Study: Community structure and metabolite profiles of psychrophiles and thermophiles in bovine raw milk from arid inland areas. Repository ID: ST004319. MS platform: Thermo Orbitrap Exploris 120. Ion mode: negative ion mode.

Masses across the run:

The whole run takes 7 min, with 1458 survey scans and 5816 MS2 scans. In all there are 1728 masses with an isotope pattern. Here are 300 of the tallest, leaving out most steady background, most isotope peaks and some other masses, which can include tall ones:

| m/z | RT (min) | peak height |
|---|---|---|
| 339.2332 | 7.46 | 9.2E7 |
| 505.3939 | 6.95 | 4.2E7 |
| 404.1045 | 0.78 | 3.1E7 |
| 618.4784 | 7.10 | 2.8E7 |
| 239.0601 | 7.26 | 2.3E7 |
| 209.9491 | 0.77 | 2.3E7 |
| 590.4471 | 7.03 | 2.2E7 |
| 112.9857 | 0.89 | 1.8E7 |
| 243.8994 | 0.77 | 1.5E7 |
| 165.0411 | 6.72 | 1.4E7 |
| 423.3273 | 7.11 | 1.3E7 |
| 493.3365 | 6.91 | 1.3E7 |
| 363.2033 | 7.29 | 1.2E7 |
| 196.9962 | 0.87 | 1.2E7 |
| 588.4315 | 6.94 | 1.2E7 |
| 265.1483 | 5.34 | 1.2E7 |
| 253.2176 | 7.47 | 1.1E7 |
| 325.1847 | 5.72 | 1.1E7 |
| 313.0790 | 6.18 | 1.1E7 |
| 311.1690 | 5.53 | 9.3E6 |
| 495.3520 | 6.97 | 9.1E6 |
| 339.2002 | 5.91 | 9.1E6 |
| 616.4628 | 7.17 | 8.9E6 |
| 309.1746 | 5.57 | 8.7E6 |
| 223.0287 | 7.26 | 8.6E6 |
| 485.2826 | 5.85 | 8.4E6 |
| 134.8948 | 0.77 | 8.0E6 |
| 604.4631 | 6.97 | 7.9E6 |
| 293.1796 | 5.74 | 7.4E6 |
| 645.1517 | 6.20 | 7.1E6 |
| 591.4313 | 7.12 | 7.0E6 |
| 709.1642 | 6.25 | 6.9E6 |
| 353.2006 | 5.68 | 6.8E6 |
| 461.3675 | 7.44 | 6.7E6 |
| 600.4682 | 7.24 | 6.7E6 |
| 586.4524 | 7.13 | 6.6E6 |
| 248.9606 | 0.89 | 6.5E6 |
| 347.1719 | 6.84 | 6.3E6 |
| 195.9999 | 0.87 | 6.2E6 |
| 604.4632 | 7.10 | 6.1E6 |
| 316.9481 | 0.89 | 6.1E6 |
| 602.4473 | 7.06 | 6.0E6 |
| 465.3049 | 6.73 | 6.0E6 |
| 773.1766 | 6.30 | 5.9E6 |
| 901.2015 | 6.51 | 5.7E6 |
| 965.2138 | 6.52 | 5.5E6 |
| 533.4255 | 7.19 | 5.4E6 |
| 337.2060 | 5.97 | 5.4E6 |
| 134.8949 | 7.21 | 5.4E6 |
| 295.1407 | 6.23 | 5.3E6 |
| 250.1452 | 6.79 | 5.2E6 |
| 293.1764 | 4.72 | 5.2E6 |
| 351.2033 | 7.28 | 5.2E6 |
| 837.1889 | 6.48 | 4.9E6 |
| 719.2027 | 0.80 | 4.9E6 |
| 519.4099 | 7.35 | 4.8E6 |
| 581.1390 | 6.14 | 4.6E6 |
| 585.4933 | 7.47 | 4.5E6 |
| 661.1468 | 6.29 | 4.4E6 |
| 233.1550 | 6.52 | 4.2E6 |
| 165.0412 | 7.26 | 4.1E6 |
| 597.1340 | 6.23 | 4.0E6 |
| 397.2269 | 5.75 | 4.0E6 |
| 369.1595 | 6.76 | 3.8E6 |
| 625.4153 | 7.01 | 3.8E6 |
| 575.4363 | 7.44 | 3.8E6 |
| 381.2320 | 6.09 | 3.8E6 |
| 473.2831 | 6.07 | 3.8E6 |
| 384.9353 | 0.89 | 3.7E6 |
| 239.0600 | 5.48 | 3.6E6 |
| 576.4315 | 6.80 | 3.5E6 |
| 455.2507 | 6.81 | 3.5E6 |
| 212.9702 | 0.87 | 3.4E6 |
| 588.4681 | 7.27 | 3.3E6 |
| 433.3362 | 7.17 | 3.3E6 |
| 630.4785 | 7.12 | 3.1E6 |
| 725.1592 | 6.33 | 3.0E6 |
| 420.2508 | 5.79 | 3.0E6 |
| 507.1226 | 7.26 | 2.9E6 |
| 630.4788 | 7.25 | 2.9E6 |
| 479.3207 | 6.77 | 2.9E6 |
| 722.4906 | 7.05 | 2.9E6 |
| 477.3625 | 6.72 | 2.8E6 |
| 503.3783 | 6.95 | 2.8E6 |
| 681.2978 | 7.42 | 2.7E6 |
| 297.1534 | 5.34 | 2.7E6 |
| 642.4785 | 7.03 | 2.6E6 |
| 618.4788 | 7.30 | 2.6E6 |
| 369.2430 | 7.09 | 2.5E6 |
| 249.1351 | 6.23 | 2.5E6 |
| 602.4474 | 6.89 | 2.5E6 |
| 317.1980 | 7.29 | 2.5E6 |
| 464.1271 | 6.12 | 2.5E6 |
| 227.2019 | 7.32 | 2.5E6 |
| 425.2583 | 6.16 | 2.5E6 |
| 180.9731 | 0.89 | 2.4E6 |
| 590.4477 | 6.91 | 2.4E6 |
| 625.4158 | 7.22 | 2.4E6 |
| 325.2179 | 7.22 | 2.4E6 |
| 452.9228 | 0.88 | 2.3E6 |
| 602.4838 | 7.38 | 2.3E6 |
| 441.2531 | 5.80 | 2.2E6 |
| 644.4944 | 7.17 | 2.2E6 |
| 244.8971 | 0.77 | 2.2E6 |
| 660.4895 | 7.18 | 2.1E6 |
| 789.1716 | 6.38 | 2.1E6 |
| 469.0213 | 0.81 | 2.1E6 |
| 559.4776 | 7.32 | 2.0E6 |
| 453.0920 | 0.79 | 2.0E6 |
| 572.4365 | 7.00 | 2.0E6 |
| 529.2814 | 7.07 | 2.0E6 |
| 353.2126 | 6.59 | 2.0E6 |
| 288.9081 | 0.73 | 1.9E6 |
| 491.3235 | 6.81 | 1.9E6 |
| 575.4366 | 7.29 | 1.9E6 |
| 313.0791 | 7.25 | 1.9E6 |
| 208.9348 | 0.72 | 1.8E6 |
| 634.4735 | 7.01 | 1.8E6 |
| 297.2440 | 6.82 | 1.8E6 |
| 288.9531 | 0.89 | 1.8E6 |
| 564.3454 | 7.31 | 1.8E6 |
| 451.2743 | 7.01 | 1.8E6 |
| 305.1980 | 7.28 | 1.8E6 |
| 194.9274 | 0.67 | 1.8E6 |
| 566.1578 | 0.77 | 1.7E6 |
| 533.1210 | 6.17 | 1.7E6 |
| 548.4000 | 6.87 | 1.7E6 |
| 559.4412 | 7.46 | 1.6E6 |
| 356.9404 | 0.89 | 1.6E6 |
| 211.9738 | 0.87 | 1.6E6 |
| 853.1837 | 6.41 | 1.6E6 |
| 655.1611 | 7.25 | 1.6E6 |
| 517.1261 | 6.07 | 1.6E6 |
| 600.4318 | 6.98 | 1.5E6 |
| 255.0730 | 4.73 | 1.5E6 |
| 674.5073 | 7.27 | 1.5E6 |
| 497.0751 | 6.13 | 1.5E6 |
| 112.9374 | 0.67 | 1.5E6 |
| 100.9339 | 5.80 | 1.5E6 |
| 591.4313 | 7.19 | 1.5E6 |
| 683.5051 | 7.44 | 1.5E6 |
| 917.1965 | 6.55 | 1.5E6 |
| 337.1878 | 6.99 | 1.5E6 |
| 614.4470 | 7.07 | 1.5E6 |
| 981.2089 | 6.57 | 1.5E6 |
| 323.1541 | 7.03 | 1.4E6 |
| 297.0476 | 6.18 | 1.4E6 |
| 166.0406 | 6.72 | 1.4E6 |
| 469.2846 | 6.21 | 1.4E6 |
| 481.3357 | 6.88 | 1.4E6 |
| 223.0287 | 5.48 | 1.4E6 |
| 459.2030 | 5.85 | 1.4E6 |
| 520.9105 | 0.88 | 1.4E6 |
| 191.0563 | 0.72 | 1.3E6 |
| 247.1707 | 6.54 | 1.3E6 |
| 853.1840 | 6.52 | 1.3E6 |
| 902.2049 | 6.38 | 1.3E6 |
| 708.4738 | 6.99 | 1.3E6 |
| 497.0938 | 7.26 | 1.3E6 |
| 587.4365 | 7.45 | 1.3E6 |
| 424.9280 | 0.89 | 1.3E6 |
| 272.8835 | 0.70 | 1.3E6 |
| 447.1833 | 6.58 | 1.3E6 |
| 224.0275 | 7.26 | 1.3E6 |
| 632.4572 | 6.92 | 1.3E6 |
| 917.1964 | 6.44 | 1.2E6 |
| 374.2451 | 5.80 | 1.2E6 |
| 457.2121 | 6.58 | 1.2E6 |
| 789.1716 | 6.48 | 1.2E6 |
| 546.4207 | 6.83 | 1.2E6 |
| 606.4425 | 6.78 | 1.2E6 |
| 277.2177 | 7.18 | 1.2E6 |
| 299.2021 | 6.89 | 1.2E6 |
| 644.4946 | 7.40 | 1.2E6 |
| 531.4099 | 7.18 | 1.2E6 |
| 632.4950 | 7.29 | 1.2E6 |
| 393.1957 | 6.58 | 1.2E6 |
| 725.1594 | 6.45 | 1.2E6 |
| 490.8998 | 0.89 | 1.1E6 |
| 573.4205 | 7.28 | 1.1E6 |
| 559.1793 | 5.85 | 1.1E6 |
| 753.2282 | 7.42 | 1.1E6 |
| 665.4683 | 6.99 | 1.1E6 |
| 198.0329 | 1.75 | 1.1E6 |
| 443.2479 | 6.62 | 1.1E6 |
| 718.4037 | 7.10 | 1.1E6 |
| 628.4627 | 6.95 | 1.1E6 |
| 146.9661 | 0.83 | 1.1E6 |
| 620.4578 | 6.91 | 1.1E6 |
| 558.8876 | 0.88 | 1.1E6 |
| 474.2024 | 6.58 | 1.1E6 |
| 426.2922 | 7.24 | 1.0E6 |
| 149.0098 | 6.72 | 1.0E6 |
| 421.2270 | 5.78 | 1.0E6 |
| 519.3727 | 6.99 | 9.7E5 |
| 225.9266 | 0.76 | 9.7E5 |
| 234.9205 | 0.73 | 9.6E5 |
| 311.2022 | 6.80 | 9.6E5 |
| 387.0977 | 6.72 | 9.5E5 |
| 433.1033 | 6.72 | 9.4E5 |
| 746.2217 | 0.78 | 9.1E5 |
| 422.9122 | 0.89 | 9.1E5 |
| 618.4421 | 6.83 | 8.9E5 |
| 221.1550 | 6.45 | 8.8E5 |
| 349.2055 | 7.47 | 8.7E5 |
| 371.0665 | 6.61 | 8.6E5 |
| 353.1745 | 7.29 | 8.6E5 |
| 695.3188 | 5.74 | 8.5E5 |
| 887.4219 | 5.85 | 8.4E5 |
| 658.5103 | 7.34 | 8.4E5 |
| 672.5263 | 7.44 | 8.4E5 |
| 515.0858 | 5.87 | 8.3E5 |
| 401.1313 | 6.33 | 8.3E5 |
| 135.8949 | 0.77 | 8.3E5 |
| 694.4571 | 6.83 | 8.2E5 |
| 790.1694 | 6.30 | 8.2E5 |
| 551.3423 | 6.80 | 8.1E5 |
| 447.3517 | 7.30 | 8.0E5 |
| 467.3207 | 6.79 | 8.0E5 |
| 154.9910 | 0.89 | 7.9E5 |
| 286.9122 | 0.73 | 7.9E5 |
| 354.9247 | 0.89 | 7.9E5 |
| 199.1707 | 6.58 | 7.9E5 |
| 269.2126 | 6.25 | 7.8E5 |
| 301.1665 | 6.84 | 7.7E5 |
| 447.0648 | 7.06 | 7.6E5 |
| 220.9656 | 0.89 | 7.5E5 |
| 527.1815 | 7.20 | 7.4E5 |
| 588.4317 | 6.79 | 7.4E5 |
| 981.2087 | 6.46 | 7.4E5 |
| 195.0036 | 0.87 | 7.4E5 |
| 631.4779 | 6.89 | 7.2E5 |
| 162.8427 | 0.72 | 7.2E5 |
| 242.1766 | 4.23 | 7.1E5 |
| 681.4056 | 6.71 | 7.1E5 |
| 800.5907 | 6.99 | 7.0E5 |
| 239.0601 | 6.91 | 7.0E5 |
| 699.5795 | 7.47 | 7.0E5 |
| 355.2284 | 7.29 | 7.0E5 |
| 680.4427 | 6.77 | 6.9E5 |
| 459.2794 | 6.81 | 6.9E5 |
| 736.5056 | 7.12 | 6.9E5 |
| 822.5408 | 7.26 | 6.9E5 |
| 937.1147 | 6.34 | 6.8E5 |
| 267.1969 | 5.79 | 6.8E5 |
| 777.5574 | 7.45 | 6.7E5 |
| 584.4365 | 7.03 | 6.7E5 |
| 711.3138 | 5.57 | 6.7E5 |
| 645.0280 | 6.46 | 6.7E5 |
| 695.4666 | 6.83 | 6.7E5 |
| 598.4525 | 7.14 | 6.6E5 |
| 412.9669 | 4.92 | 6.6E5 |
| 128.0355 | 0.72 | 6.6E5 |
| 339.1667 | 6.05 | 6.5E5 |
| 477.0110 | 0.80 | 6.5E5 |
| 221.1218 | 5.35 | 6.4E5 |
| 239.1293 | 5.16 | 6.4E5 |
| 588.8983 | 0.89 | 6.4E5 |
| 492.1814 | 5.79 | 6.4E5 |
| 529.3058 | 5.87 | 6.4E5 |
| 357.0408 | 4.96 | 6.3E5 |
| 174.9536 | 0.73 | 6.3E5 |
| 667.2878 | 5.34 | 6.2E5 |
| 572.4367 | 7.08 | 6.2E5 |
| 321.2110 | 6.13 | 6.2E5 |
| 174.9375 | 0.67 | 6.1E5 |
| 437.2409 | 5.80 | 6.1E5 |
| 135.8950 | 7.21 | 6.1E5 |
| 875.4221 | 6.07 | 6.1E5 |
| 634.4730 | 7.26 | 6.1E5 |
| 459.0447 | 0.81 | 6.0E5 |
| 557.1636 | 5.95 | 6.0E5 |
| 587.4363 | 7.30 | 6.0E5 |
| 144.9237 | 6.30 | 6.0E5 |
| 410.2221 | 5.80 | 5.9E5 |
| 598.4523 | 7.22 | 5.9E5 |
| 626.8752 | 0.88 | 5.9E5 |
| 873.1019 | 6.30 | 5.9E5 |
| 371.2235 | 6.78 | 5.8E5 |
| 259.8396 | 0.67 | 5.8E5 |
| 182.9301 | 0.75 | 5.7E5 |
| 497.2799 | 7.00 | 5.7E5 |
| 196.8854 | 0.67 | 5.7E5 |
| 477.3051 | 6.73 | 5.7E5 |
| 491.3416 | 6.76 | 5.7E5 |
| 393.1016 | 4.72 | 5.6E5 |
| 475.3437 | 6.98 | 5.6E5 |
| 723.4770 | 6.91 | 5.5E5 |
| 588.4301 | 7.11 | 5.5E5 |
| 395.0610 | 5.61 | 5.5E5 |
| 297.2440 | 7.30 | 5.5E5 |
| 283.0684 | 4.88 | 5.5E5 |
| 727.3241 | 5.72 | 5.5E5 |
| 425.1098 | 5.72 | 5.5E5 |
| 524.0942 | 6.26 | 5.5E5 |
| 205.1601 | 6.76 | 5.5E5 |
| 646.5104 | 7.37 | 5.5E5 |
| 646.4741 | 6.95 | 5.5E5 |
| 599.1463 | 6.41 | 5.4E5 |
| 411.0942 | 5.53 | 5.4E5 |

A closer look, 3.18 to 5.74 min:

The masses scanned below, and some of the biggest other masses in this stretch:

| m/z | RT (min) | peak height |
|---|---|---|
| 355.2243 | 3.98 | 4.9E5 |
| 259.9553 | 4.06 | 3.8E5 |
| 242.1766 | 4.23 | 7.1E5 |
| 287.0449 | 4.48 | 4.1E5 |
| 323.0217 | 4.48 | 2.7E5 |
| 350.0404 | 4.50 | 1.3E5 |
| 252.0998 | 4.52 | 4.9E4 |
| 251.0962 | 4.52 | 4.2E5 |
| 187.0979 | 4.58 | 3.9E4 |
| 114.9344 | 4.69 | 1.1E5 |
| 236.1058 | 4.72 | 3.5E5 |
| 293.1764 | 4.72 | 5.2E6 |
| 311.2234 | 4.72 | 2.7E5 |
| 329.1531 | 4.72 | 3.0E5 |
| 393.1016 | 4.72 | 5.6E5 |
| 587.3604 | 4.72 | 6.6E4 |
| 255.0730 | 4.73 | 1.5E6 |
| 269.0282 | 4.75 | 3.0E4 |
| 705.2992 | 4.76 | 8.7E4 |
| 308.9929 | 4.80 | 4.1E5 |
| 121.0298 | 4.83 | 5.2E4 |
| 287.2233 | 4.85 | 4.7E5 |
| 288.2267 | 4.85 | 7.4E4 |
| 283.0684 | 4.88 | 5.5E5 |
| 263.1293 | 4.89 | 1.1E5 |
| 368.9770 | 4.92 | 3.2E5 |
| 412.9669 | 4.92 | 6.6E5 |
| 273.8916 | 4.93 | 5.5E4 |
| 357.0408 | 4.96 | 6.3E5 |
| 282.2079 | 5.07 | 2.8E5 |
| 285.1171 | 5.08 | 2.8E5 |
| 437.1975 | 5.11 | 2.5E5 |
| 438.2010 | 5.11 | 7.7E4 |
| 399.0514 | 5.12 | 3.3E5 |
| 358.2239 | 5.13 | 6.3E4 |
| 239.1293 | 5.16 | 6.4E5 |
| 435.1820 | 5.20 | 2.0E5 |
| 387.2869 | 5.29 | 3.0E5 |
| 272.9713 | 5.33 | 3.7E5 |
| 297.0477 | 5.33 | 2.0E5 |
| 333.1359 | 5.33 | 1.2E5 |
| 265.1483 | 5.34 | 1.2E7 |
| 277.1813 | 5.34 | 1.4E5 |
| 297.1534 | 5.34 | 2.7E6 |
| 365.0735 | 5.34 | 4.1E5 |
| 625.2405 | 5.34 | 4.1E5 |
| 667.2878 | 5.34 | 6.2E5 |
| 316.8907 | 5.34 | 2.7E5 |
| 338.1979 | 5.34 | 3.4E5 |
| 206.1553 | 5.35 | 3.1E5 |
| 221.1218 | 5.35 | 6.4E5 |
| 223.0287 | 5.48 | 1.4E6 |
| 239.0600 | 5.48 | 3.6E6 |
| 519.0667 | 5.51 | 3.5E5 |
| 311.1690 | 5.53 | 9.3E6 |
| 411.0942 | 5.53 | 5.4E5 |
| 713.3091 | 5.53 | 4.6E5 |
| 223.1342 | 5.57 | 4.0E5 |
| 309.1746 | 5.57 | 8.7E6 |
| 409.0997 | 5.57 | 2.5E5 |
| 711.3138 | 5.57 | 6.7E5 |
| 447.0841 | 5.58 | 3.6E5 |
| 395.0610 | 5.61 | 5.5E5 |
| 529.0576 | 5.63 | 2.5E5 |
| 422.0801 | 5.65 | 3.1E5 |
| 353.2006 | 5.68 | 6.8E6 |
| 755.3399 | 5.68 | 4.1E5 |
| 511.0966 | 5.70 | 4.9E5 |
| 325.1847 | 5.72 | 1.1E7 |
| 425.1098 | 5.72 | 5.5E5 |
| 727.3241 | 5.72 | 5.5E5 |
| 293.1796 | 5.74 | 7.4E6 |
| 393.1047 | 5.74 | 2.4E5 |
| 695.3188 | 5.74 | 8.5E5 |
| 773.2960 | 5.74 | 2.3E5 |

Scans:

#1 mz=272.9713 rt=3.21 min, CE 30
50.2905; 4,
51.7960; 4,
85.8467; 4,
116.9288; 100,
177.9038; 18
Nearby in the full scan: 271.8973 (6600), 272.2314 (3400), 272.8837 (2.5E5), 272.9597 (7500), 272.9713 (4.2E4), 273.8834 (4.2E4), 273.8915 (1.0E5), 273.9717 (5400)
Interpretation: Reads as inorganic or metal-containing ion. The spectrum may be mixed.

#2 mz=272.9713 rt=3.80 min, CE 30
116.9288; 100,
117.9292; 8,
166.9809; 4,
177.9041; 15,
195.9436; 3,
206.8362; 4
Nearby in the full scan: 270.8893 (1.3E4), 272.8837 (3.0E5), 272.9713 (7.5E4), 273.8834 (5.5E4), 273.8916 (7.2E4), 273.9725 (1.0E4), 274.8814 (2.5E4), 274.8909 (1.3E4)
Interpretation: Reads as inorganic or metal-containing ion. The spectrum may be mixed.

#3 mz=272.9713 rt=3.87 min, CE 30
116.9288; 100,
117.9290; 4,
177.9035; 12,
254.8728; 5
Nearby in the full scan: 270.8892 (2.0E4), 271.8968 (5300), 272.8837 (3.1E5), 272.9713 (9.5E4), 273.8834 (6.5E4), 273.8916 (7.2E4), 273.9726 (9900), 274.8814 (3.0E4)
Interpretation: Reads as inorganic or metal-containing ion. The spectrum may be mixed.

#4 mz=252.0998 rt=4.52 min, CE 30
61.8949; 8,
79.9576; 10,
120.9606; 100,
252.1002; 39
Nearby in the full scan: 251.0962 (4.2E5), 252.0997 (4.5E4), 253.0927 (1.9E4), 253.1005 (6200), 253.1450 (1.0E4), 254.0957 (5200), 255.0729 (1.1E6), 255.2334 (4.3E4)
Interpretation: Ion C10H19O5S-, likely [M-H]- of C10H20O5S; structure open. What was isolated is the M+1 isotope of that ion.

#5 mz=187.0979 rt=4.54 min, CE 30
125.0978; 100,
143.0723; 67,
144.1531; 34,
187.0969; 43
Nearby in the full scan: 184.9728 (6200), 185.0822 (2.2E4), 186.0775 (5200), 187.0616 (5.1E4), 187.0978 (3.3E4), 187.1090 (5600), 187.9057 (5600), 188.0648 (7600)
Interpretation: Ion C9H15O4-, likely [M-H]- of C9H16O4; structure open. The spectrum may be mixed.
Ranked candidates for C9H16O4 [M-H]-: Azelaic acid, O=C(O)CCCCCCCC(=O)O: 0.39 | not listed: 0.61
Assigned peaks: 125.0978 C8H13O- loss of CH2O3 | 143.0723 C7H11O3- loss of C2H4O | 187.0969 precursor

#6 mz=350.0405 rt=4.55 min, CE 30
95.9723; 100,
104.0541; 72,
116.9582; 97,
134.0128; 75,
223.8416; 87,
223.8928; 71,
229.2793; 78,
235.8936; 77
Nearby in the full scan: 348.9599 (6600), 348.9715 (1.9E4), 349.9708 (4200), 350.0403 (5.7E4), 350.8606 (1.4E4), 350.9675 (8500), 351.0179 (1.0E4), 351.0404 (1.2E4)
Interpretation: Reads as inorganic or metal-containing ion.

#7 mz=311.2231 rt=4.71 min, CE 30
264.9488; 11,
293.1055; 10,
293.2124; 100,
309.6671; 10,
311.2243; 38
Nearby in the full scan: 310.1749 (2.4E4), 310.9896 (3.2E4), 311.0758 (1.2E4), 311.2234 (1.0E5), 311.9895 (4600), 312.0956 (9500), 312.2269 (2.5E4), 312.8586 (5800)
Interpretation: Ion C18H31O4-, likely [M-H]- of C18H32O4; structure open.
Assigned peaks: 293.2124 C18H29O3- loss of H2O | 311.2243 precursor

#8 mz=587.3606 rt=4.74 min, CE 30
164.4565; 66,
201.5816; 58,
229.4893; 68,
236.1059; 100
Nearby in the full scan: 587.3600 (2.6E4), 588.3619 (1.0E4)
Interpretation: Tentative composition C34H51O8-. This ion alone may not settle the call. Much of the strong signal is not assigned to this ion.

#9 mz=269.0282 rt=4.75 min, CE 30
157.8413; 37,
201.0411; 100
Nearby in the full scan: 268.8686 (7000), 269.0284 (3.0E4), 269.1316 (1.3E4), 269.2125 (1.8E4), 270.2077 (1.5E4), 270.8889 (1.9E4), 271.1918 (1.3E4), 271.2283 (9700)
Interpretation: Ion formula C9H10NaO8-; adduct and structure open. This ion alone may not settle the call.
Assigned peaks: 201.0411 C8H9O6- loss of CHNaO2

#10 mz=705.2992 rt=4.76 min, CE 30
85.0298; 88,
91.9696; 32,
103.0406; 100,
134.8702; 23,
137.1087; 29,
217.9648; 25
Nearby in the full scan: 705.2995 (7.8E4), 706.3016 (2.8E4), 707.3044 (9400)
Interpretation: No confident match or formula.

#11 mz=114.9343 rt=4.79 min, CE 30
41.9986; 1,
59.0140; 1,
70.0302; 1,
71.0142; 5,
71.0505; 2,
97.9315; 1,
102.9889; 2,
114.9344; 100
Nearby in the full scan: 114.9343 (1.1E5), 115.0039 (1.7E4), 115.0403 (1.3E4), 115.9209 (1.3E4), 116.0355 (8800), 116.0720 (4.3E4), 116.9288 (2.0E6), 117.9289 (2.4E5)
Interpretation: Unknown.

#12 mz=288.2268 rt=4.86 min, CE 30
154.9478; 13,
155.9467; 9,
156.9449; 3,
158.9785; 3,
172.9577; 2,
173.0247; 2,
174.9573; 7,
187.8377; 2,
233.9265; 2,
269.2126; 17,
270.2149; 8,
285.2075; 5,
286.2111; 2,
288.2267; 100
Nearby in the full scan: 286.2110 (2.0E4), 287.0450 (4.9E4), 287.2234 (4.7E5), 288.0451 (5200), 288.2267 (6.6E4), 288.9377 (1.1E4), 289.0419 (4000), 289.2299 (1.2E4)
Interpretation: Ion formula C16H31O4-; adduct and structure open. What was isolated is the M+1 isotope of that ion.

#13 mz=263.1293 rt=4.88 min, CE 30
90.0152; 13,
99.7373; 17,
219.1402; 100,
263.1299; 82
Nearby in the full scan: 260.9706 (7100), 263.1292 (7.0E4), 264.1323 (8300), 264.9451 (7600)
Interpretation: Ion formula C15H19O4-; adduct and structure open. A better scan would help confirm this.
Ranked candidates for C15H20O4 [M-H]-: Gamma-CEHC, Cc1c(O)cc2c(c1C)OC(C)(CCC(=O)O)CC2: 0.22 | not listed: 0.78
Assigned peaks: 219.1402 C14H19O2- loss of CO2 | 263.1299 precursor

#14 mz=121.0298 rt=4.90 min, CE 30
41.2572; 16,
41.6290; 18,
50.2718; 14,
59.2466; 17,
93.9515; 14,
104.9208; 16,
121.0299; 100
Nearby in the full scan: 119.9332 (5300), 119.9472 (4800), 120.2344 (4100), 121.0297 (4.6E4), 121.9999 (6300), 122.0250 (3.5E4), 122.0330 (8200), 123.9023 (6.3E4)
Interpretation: Ion formula C7H5O2-; adduct and structure open. May be an in-source fragment.

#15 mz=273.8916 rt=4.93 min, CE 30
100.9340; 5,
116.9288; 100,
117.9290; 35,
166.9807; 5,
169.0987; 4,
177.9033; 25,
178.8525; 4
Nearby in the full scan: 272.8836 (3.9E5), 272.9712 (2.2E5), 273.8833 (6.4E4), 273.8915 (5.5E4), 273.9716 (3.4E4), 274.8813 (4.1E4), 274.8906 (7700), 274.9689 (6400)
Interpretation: Reads as inorganic or metal-containing ion. The spectrum may be mixed.

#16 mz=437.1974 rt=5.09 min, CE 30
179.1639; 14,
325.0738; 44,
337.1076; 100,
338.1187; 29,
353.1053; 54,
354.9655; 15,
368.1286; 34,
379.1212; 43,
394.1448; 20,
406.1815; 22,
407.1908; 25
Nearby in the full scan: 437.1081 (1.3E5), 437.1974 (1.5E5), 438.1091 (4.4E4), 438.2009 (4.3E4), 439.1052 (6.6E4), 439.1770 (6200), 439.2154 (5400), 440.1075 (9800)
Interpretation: Ion C26H29O6-, likely [M-H]- of C26H30O6; structure open.
Ranked candidates for C26H30O6 [M-H]-: COC1Oc2ccc(CC=C(C)C)c(O)c2C(=O)c2c(O)cc(C)c(OCC=C(C)C)c21: 0.21 | not listed: 0.79
Assigned peaks: 325.0738 C18H13O6- loss of C8H16 | 337.1076 C20H17O5- loss of C6H12O | 353.1053 C20H17O6- loss of C6H12 | 368.1286 C21H20O6-• | 379.1212 C22H19O6- loss of C4H10 | 394.1448 C23H22O6-• | 406.1815 C25H26O5-•

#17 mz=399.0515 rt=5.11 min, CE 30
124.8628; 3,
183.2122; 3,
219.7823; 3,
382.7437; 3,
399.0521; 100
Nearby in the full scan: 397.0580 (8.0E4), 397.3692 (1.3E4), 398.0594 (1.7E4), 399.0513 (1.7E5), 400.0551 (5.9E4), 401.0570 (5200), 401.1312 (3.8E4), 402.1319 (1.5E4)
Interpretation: Reads as inorganic or metal-containing ion.

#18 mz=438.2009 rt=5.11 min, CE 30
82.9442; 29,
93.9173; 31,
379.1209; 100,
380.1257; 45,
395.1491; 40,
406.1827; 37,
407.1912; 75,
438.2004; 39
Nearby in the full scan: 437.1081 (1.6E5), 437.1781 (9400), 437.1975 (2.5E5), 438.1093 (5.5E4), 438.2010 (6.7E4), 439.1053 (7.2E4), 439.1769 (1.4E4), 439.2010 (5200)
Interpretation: Ion C26H29O6-, likely [M-H]- of C26H30O6; structure open. What was isolated is the M+1 isotope of that ion.

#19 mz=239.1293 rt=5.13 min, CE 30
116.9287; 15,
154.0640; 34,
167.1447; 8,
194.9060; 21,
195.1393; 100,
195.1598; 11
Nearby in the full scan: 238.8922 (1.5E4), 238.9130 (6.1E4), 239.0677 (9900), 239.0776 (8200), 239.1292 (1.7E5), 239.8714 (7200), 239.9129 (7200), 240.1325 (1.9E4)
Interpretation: Ion C13H19O4-, likely [M-H]- of C13H20O4; structure open.
Ranked candidates for C13H20O4 [M-H]-: CC(C)CC(=O)C1=C(O)C(CC(C)C)OC1=O: 0.07 | CC(C)(C)C(=O)C1(O)OC(=O)C=C1C(C)(C)C (in silico): 0.07 | not listed: 0.86
Assigned peaks: 154.0640 C8H10O3-• | 167.1447 C11H19O- loss of C2O3 | 195.1393 C12H19O2- loss of CO2

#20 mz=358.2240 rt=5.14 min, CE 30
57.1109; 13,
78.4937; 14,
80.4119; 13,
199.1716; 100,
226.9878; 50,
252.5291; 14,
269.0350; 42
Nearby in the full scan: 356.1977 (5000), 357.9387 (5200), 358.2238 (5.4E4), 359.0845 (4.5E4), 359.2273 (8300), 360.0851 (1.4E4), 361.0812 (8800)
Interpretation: Tentative composition C18H32NO6-. Much of the strong signal is not assigned to this ion.

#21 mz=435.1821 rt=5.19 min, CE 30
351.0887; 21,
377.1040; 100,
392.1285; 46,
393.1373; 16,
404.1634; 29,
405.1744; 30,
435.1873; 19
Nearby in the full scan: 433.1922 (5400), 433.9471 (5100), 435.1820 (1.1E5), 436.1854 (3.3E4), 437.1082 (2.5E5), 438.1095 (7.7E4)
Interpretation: Ion C26H27O6-, likely [M-H]- of C26H28O6; structure open.
Assigned peaks: 351.0887 C20H15O6- loss of C6H12 | 377.1040 C22H17O6- loss of C4H10 | 392.1285 C23H20O6-• | 393.1373 C23H21O6- loss of C3H6 | 404.1634 C25H24O5-• | 435.1873 precursor

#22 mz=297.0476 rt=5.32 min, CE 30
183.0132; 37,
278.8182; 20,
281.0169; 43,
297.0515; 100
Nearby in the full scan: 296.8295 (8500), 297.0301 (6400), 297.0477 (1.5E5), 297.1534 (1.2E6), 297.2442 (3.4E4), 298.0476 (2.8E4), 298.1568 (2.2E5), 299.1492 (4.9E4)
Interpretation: Tentative composition C19H6FN2O-. The spectrum may be mixed.

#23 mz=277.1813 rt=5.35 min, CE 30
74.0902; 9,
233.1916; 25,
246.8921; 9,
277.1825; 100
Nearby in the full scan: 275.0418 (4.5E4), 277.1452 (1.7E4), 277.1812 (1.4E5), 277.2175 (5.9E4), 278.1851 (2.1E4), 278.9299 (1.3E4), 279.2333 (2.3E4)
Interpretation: Ion formula C17H25O3-; adduct and structure open.
Assigned peaks: 233.1916 C16H25O- loss of CO2 | 277.1825 precursor

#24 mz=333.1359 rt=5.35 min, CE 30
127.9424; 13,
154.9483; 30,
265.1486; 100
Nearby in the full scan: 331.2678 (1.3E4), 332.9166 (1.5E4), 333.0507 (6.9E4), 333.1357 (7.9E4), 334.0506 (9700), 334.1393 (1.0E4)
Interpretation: Tentative composition C13H26NaO6S-. This ion alone may not settle the call. The spectrum may be mixed.
Assigned peaks: 265.1486 C12H25O4S- loss of CHNaO2

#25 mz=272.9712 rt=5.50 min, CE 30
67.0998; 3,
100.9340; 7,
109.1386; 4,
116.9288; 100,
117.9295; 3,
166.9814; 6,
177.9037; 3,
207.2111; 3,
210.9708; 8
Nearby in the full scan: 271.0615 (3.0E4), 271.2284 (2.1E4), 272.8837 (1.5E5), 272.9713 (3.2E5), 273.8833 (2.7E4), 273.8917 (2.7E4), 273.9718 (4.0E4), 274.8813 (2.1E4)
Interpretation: Reads as inorganic or metal-containing ion.

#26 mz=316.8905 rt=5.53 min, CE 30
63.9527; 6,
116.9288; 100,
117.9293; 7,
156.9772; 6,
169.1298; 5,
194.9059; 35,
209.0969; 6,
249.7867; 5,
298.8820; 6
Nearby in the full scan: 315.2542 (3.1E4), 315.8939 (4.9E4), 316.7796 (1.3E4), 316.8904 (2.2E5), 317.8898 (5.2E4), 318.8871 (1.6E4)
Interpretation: Reads as inorganic or metal-containing ion.

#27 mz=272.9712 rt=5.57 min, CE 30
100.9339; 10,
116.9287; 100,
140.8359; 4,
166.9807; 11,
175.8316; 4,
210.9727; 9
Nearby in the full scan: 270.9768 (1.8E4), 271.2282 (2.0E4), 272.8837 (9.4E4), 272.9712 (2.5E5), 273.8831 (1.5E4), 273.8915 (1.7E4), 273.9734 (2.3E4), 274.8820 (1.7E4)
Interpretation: Reads as inorganic or metal-containing ion.

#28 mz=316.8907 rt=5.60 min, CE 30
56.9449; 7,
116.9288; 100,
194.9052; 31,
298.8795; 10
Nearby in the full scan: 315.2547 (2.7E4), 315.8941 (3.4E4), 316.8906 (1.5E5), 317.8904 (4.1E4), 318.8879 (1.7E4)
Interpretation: Reads as inorganic or metal-containing ion.

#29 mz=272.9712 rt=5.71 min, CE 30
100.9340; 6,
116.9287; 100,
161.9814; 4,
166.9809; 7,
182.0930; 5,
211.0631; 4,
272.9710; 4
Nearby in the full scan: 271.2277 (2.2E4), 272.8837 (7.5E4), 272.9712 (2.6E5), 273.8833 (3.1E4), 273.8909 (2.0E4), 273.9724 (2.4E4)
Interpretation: Reads as inorganic or metal-containing ion.

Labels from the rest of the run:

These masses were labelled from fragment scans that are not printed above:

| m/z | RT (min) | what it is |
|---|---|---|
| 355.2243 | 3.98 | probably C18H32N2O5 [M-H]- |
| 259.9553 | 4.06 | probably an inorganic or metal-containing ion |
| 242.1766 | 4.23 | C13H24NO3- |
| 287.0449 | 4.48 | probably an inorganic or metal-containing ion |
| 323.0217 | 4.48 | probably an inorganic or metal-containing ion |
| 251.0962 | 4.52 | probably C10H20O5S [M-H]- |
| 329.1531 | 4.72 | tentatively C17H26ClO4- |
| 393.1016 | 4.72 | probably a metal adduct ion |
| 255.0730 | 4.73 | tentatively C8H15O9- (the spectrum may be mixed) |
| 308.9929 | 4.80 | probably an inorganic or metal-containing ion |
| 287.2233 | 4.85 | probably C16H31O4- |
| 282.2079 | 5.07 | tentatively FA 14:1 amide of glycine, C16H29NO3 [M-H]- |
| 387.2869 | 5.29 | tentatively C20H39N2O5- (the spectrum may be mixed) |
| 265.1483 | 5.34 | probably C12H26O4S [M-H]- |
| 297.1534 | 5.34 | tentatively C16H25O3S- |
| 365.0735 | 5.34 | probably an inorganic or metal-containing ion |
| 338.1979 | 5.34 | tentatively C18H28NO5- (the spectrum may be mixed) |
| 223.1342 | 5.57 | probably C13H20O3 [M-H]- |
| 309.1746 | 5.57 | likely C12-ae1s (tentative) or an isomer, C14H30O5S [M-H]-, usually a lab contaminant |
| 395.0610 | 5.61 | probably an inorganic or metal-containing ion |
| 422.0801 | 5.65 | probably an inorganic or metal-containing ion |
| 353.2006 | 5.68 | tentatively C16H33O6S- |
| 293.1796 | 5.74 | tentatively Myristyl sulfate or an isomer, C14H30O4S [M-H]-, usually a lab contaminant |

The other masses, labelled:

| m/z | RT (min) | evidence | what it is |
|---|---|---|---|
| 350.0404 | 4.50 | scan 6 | probably an inorganic or metal-containing ion |
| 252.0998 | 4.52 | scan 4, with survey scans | probably an isotope peak of 251.0962 |
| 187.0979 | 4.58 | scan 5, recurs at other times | probably C9H16O4 [M-H]- (the spectrum may be mixed) (perhaps background, or a peak's tail) |
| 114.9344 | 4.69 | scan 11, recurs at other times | unassigned (perhaps background, or a peak's tail) |
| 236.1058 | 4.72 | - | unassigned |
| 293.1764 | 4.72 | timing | probably [M-H]- of the molecule that gives 329.1531 (tentatively C17H26O4) |
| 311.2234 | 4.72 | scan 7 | probably C18H32O4 [M-H]- |
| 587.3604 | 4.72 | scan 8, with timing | probably [2M-H]- of the molecule that gives 329.1531 (tentatively C17H26O4) |
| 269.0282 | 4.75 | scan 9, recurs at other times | probably C9H10NaO8- (perhaps background, or a peak's tail) |
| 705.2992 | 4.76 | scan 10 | unassigned |
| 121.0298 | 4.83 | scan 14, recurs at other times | probably C7H5O2- (perhaps background, or a peak's tail) |
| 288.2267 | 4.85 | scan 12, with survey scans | probably an isotope peak of 287.2233 |
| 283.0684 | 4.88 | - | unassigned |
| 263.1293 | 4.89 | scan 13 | probably C15H19O4- |
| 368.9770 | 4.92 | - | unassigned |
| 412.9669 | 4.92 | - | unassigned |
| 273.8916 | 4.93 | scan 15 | probably an inorganic or metal-containing ion |
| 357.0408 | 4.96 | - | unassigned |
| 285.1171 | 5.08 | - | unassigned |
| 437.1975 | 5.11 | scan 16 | probably C26H30O6 [M-H]- |
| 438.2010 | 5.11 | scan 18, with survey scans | probably an isotope peak of 437.1975 |
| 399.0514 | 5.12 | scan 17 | probably an inorganic or metal-containing ion |
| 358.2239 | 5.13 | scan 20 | tentatively C18H32NO6- (the spectrum may be mixed) |
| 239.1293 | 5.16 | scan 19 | probably C13H20O4 [M-H]- |
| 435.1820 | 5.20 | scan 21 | probably C26H28O6 [M-H]- |
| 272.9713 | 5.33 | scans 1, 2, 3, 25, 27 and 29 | probably an inorganic or metal-containing ion |
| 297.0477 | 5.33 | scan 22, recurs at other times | tentatively C19H6FN2O- (the spectrum may be mixed) (perhaps background, or a peak's tail) |
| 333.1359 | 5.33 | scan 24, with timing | probably [M-H+HCOONa]- of the molecule that gives 265.1483 (C12H26O4S) |
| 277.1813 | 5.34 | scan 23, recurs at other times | C17H25O3- (perhaps background, or a peak's tail) |
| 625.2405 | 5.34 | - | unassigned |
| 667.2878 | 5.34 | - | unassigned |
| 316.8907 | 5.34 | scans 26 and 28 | probably an inorganic or metal-containing ion |
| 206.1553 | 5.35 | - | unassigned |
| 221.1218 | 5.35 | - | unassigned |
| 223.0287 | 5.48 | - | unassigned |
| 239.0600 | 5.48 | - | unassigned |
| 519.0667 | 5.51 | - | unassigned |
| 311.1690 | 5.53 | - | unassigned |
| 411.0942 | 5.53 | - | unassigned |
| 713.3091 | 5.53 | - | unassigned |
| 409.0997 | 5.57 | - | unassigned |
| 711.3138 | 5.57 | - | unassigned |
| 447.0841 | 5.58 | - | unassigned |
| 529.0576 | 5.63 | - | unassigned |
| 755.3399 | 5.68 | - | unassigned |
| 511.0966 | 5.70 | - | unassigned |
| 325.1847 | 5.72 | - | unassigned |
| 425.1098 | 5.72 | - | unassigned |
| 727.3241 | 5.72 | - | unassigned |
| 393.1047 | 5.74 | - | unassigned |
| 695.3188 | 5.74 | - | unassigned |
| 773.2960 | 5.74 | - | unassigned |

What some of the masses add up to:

- At 4.72 min, 3 masses probably come from one molecule, C17H26O4: 329.1531 [M+Cl]-, 293.1764 [M-H]- and 587.3604 [2M-H]-.
- At 5.34 min, 2 masses probably come from one molecule, C12H26O4S: 265.1483 [M-H]- and 333.1359 [M-H+HCOONa]-.